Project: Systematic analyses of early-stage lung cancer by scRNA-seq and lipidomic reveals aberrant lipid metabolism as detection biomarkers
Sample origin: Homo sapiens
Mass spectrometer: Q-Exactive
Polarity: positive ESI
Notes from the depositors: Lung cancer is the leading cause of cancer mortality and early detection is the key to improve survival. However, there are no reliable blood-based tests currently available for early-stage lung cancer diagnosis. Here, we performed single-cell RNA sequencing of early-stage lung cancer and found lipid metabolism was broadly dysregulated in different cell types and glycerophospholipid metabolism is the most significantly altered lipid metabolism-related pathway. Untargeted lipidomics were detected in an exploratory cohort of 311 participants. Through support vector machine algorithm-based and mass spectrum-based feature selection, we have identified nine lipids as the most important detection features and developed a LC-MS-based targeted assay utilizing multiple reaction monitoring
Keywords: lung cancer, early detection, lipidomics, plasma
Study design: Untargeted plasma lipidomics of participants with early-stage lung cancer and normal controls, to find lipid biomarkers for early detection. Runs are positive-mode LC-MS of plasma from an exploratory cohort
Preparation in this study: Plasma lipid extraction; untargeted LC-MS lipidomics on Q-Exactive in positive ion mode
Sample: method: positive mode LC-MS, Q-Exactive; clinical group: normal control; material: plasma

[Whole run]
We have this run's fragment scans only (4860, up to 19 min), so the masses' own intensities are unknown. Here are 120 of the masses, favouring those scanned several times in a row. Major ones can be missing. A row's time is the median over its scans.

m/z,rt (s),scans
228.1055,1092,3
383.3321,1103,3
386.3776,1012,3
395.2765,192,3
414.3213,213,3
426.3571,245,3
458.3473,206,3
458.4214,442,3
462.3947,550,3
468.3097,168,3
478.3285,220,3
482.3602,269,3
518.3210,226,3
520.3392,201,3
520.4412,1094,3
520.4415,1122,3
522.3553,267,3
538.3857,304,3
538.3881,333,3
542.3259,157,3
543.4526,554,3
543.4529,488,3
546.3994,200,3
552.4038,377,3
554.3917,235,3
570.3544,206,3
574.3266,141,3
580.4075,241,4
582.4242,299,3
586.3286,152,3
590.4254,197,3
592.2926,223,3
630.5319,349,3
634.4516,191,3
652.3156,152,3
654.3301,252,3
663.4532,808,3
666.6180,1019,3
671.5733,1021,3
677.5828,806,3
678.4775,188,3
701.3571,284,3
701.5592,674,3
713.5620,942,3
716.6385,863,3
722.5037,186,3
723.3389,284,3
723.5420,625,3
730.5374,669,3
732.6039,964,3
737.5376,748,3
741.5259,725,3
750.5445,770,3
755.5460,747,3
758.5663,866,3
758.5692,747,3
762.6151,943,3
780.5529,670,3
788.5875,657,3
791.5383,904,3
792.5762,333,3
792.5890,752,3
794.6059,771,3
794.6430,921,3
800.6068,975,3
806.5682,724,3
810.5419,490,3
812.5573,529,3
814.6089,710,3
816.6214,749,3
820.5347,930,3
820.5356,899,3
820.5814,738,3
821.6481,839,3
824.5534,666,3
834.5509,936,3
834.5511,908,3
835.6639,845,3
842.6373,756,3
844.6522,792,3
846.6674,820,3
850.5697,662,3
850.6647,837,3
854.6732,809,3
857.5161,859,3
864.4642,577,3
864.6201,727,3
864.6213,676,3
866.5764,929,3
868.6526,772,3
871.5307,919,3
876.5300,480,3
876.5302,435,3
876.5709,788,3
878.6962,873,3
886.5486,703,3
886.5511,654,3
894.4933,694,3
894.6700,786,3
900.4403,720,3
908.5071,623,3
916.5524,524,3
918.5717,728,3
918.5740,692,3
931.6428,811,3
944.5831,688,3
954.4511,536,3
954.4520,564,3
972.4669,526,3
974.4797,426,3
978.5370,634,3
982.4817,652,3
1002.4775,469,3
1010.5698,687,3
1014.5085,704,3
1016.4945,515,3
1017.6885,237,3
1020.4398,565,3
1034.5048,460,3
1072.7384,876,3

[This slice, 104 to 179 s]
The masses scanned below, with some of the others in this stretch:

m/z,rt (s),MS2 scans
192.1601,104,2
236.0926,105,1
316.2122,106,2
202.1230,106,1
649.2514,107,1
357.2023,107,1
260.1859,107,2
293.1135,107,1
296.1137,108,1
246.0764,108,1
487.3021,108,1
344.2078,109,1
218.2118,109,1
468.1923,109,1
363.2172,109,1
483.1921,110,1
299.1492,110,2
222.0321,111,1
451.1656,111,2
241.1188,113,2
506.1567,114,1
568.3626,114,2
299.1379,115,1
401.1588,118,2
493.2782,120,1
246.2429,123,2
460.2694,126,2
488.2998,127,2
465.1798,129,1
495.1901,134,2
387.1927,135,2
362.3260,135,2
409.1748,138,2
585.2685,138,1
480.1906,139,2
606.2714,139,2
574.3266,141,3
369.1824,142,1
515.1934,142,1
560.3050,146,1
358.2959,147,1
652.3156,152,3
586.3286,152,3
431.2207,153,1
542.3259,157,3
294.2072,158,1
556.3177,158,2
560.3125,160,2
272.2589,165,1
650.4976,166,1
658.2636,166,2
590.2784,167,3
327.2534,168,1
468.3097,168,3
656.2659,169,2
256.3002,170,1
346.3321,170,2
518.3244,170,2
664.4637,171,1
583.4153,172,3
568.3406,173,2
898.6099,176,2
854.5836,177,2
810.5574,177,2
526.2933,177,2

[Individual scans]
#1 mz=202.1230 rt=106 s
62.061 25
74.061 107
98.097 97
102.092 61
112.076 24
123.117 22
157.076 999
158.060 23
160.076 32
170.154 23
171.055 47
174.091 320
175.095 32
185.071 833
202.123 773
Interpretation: The ion is C13H16NO+. This scan alone may not settle the call. Some main peaks are unassigned, so the spectrum may be mixed.

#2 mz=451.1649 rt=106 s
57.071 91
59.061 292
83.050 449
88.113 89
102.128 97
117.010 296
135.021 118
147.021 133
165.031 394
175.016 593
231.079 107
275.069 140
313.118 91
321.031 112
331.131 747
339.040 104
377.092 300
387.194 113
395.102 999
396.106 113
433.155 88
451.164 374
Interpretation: Ion formula probably C19H33O8P2+.
Peak assignments: 57.071: C4H9+; 83.050: C5H7O+; 135.021: C4H8O3P+; 147.021: C5H8O3P+; 165.031: C5H10O4P+; 175.016: C6H8O4P+; 231.079: C10H16O4P+; 321.031: C11H15O7P2+; 339.040: C11H17O8P2+; 377.092: C15H23O7P2+ (loss of C4H10O); 395.102: C15H25O8P2+ (loss of C4H8); 433.155: C19H31O7P2+ (loss of H2O); 451.164: C19H33O8P2+ (precursor)

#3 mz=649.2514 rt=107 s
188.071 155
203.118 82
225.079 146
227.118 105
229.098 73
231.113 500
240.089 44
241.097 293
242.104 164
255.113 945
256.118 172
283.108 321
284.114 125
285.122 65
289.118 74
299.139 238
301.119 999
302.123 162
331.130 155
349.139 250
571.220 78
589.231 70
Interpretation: Ion formula probably C33H37N4O10+.
Peak assignments: 188.071: C11H10NO2+; 203.118: C12H15N2O+; 227.118: C14H15N2O+; 229.098: C13H13N2O2+; 231.113: C13H15N2O2+; 240.089: C11H14NO5+; 241.097: C14H13N2O2+; 242.104: C11H16NO5+; 255.113: C15H15N2O2+; 283.108: C16H15N2O3+; 301.119: C16H17N2O4+; 331.130: C17H19N2O5+; 571.220: C31H31N4O7+ (loss of C2H6O3); 589.231: C31H33N4O8+ (loss of C2H4O2)

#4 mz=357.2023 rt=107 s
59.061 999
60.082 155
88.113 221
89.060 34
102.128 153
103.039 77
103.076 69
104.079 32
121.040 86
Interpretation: Low-mass fragments fit 103.039 C4H7O3+, 102.128 C6H16N+, 88.113 C5H14N+, 60.082 C3H10N+, 59.061 C2H7N2+. Tentative formulas, best first: C17H29N2O6+, score 0.28.

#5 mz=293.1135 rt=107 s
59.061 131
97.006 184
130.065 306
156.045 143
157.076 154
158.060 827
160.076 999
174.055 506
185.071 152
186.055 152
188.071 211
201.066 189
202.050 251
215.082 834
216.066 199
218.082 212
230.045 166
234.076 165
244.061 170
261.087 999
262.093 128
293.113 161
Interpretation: Probably not a sample metabolite as such: calcium adduct ion, CaC11H22N2O3Na+.

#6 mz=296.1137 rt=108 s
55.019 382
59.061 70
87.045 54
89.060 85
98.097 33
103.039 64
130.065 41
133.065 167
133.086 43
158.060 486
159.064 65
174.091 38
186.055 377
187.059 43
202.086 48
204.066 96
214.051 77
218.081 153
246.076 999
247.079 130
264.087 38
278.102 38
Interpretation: C14H18NO6+; most likely C14H17NO6 as [M+H]+. No structure assigned.
Peak assignments: 55.019: C3H3O+; 87.045: C4H7O2+; 89.060: C4H9O2+; 103.039: C4H7O3+; 130.065: C9H8N+; 133.065: C9H9O+; 133.086: C6H13O3+; 158.060: C10H8NO+; 186.055: C11H8NO2+; 202.086: C12H12NO2+ (loss of C2H6O4); 204.066: C11H10NO3+ (loss of C3H8O3); 214.051: C12H8NO3+; 218.081: C12H12NO3+ (loss of C2H6O3); 246.076: C13H12NO4+

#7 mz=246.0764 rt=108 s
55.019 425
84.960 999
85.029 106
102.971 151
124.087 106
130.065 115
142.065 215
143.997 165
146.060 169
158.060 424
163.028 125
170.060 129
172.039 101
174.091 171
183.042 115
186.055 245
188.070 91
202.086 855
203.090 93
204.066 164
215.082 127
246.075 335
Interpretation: Ion formula probably C13H12NO4+.
Peak assignments: 55.019: C3H3O+; 85.029: C4H5O2+; 130.065: C9H8N+; 142.065: C10H8N+; 146.060: C9H8NO+; 158.060: C10H8NO+ (loss of C3H4O3); 170.060: C11H8NO+ (loss of C2H4O3); 172.039: C10H6NO2+ (loss of C3H6O2); 174.091: C11H12NO+ (loss of C2O3); 186.055: C11H8NO2+ (loss of C2H4O2); 202.086: C12H12NO2+ (loss of CO2); 204.066: C11H10NO3+ (loss of C2H2O); 246.075: C13H12NO4+ (precursor)

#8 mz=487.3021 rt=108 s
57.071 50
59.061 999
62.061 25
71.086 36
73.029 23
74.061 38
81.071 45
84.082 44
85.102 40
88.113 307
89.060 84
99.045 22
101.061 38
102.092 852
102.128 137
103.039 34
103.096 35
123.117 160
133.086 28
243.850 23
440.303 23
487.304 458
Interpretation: Low-mass fragments fit 102.128 C6H16N+, 89.060 C4H9O2+, 88.113 C5H14N+, 59.061 C2H7N2+, 57.071 C4H9+. Tentative formulas, best first: C24H43N2O8+, score 0.09.

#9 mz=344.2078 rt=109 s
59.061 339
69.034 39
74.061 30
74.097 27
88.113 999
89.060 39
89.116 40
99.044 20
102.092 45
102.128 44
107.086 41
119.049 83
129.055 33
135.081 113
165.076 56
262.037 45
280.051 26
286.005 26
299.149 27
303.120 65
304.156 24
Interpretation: Low-mass fragments fit 88.113 C5H14N+, 59.061 C2H7N2+. Tentative formulas, best first: C18H26N5O2+, score 0.23.

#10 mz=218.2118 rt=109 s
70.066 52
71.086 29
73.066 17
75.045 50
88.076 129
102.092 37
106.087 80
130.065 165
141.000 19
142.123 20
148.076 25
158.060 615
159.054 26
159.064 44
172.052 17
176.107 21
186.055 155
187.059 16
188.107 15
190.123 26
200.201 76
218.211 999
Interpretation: Ion formula probably C12H28NO2+.

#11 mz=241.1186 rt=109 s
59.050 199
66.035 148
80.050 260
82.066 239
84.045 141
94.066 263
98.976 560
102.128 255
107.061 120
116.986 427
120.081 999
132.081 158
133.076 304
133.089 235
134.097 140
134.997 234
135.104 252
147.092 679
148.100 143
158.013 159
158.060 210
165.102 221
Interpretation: Low-mass fragments fit 134.097 C9H12N+, 102.128 C6H16N+, 94.066 C6H8N+, 84.045 C4H6NO+, 82.066 C5H8N+, 80.050 C5H6N+, 66.035 C4H4N+, 59.050 C3H7O+.

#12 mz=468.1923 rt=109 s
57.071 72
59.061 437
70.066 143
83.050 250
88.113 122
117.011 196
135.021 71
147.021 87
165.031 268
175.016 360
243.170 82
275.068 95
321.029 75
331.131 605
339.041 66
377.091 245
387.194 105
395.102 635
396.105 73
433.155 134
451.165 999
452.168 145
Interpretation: Neutral losses: NH3 to 451.165, H2O + NH3 to 433.155. Low-mass fragments fit 88.113 C5H14N+, 70.066 C4H8N+, 59.061 C2H7N2+, 57.071 C4H9+. Tentative formulas, best first: C20H30N5O6S+, score 0.13.

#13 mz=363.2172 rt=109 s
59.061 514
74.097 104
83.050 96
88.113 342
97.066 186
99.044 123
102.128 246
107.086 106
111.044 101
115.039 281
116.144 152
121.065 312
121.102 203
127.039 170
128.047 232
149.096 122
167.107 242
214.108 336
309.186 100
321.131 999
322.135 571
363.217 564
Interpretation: Ion formula probably C21H31O5+. Some main peaks are unassigned, so the spectrum may be mixed.

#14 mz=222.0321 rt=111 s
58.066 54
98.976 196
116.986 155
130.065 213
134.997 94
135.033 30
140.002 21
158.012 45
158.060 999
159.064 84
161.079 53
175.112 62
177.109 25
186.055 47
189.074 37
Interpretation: C11H9ClNO2+; most likely C11H8ClNO2 as [M+H]+. No structure assigned.
Peak assignments: 130.065: C9H8N+ (loss of C2HClO2); 158.060: C10H8NO+ (loss of CHClO); 186.055: C11H8NO2+ (loss of HCl)

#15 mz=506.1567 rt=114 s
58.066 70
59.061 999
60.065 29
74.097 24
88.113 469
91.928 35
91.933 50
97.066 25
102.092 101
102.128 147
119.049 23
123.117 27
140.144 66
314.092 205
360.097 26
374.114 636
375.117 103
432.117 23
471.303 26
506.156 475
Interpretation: Neutral losses: C5H8O4 to 374.114. Low-mass fragments fit 140.144 C9H18N+, 102.128 C6H16N+, 88.113 C5H14N+, 59.061 C2H7N2+, 58.066 C3H8N+.

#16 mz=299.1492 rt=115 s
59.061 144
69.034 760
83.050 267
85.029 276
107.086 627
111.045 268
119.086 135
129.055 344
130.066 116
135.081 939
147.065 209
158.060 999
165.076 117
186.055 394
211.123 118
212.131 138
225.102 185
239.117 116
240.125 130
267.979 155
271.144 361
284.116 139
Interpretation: Neutral losses: C6H12O6 to 119.086. Low-mass fragments fit 130.066 C9H8N+, 119.086 C9H11+, 107.086 C8H11+, 85.029 C4H5O2+, 59.061 C2H7N2+. Tentative formulas, best first: C16H19N4O2+, score 0.30.

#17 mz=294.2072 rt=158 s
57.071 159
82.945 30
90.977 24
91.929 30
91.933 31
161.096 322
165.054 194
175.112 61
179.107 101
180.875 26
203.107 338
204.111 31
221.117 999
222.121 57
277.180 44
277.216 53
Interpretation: The ion is C17H28NO3+.
Peak assignments: 57.071: C4H9+; 161.096: C11H13O+; 165.054: C9H9O3+; 175.112: C12H15O+; 179.107: C11H15O2+; 221.117: C13H17O3+ (loss of C4H11N); 277.180: C17H25O3+ (loss of NH3)

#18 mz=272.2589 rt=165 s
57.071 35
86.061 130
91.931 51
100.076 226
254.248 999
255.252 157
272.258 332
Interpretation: C16H34NO2+; most likely C16H33NO2 as [M+H]+. No structure assigned.
Peak assignments: 86.061: C4H8NO+; 100.076: C5H10NO+; 254.248: C16H32NO+ (loss of H2O); 272.258: C16H34NO2+ (precursor)
Possible structures for C16H33NO2 [M+H]+ (probability): CCCCCCCCCCCCN1CCOC(O)C1 (in silico) 11%; not listed 89%

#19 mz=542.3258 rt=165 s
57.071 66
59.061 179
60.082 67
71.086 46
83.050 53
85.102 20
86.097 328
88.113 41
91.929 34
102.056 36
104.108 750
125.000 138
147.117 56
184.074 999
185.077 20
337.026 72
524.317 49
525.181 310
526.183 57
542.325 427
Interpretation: [M+H]+ of LPC 20:5, C28H48NO7P (rule-based lipid annotation).
Peak assignments: 57.071: C4H9+; 60.082: C3H10N+; 71.086: C5H11+; 83.050: C5H7O+; 86.097: C5H12N+; 88.113: C5H14N+; 104.108: C5H14NO+; 125.000: C2H6O4P+; 147.117: C11H15+; 524.317: C28H47NO6P+ (loss of H2O); 542.325: C28H49NO7P+ (precursor)

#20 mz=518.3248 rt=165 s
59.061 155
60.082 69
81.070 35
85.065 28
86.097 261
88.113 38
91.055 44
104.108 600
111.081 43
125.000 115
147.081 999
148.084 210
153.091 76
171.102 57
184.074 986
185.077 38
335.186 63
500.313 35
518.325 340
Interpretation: Lipid: LPC 18:3 (C26H48NO7P, [M+H]+). The chain is known only by its carbons and double bonds.
Peak assignments: 60.082: C3H10N+; 86.097: C5H12N+; 91.055: C7H7+; 104.108: C5H14NO+; 111.081: C7H11O+; 125.000: C2H6O4P+; 147.081: C10H11O+; 153.091: C9H13O2+; 171.102: C9H15O3+; 518.325: C26H49NO7P+ (precursor)

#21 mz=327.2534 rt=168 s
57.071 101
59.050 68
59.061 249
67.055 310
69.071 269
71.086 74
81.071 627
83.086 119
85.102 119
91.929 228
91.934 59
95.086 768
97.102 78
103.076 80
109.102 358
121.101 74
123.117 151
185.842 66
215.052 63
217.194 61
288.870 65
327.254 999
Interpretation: The ion is C19H35O4+.
Peak assignments: 57.071: C4H9+; 59.050: C3H7O+; 67.055: C5H7+; 69.071: C5H9+; 71.086: C5H11+; 81.071: C6H9+; 83.086: C6H11+; 85.102: C6H13+; 95.086: C7H11+; 97.102: C7H13+; 103.076: C5H11O2+; 109.102: C8H13+; 121.101: C9H13+; 123.117: C9H15+; 217.194: C16H25+; 327.254: C19H35O4+ (precursor)

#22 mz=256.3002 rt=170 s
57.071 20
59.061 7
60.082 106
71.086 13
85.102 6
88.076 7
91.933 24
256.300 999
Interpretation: The ion is C17H38N+.
Peak assignments: 57.071: C4H9+; 60.082: C3H10N+; 71.086: C5H11+; 85.102: C6H13+; 256.300: C17H38N+ (precursor)

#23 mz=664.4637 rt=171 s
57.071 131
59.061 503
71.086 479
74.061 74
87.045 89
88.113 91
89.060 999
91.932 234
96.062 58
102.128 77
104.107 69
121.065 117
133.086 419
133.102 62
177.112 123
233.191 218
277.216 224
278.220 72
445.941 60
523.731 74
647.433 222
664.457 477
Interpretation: C34H66NO11+; most likely C34H62O11 as [M+NH4]+. No structure assigned.
Peak assignments: 57.071: C4H9+; 71.086: C5H11+; 87.045: C4H7O2+; 89.060: C4H9O2+; 121.065: C8H9O+; 133.086: C6H13O3+; 133.102: C10H13+; 177.112: C8H17O4+; 233.191: C16H25O+; 277.216: C18H29O2+; 647.433: C34H63O11+ (loss of NH3)
Possible structures for C34H62O11 [M+NH4]+ (probability): Oxtoxynol-10, CC(C)(C)CC(C)(C)c1ccc(OCCOCCOCCOCCOCCOCCOCCOCCOCCOCCO)cc1 47%; CCCCCCCCc1ccc(OCCOCCOCCOCCOCCOCCOCCOCCOCCOCCO)cc1 12%; CCCCCC(C)(C)c1ccc(OCCOCCOCCOCCOCCOCCOCCOCCOCCOCCO)cc1 4%; not listed 37%

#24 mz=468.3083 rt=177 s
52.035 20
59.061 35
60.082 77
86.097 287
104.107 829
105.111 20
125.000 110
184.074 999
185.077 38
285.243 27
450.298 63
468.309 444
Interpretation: Level 3: LPC 14:0 | C22H46NO7P | [M+H]+. Branching and the place of the chain on the backbone are not determined.
Peak assignments: 60.082: C3H10N+; 86.097: C5H12N+; 104.107: C5H14NO+; 125.000: C2H6O4P+; 450.298: C22H45NO6P+ (loss of H2O); 468.309: C22H47NO7P+ (precursor)

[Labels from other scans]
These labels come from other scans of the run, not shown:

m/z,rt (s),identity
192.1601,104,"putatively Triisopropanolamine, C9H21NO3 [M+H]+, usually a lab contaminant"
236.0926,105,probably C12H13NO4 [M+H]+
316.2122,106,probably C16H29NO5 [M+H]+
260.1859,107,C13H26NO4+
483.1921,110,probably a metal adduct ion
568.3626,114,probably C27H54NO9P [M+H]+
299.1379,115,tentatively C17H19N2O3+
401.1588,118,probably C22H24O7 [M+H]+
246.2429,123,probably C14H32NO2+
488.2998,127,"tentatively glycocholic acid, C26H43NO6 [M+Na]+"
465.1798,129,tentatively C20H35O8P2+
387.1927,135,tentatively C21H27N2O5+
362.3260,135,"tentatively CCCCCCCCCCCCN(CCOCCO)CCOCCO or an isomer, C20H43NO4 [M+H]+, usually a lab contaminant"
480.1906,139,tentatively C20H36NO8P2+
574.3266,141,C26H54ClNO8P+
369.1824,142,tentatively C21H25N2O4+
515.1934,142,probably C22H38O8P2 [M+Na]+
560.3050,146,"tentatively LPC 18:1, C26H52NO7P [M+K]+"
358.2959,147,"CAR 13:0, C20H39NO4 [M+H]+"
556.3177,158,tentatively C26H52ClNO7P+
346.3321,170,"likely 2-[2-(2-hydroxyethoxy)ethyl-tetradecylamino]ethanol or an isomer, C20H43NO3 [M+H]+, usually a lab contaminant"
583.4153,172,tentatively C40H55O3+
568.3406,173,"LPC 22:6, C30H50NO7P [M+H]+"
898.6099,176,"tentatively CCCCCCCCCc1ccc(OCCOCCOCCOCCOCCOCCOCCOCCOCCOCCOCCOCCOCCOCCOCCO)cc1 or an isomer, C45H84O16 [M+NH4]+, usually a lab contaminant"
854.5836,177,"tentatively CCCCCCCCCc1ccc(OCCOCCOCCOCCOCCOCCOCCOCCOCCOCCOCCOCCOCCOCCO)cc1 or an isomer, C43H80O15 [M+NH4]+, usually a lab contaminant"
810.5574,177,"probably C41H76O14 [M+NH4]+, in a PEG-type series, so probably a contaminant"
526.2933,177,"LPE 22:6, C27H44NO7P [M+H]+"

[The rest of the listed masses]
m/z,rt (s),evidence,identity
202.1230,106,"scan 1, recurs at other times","probably C13H16NO+ (the spectrum may be mixed) (perhaps background, or a peak's tail)"
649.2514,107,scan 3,tentatively C33H37N4O10+
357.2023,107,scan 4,no label
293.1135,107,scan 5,probably a calcium adduct ion
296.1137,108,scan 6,probably C14H17NO6 [M+H]+
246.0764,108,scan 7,tentatively C13H12NO4+
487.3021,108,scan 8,no label
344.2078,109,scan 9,no label
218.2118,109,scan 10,tentatively C12H28NO2+
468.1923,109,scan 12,no label
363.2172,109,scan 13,tentatively C21H31O5+ (the spectrum may be mixed)
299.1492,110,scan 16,no label
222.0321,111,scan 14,probably C11H8ClNO2 [M+H]+
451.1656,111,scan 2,tentatively C19H33O8P2+
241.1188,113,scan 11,no label
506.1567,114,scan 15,no label
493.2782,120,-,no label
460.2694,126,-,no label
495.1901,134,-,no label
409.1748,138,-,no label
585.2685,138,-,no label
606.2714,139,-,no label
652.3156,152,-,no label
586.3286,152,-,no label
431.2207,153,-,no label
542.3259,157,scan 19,"LPC 20:5, C28H48NO7P [M+H]+"
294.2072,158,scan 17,C17H28NO3+
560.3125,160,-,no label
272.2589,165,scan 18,probably C16H33NO2 [M+H]+
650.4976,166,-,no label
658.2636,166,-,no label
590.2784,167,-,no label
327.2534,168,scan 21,C19H35O4+
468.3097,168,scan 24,"LPC 14:0, C22H46NO7P [M+H]+"
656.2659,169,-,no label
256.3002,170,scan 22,C17H38N+
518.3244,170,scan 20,"LPC 18:3, C26H48NO7P [M+H]+"
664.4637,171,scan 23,probably C34H62O11 [M+NH4]+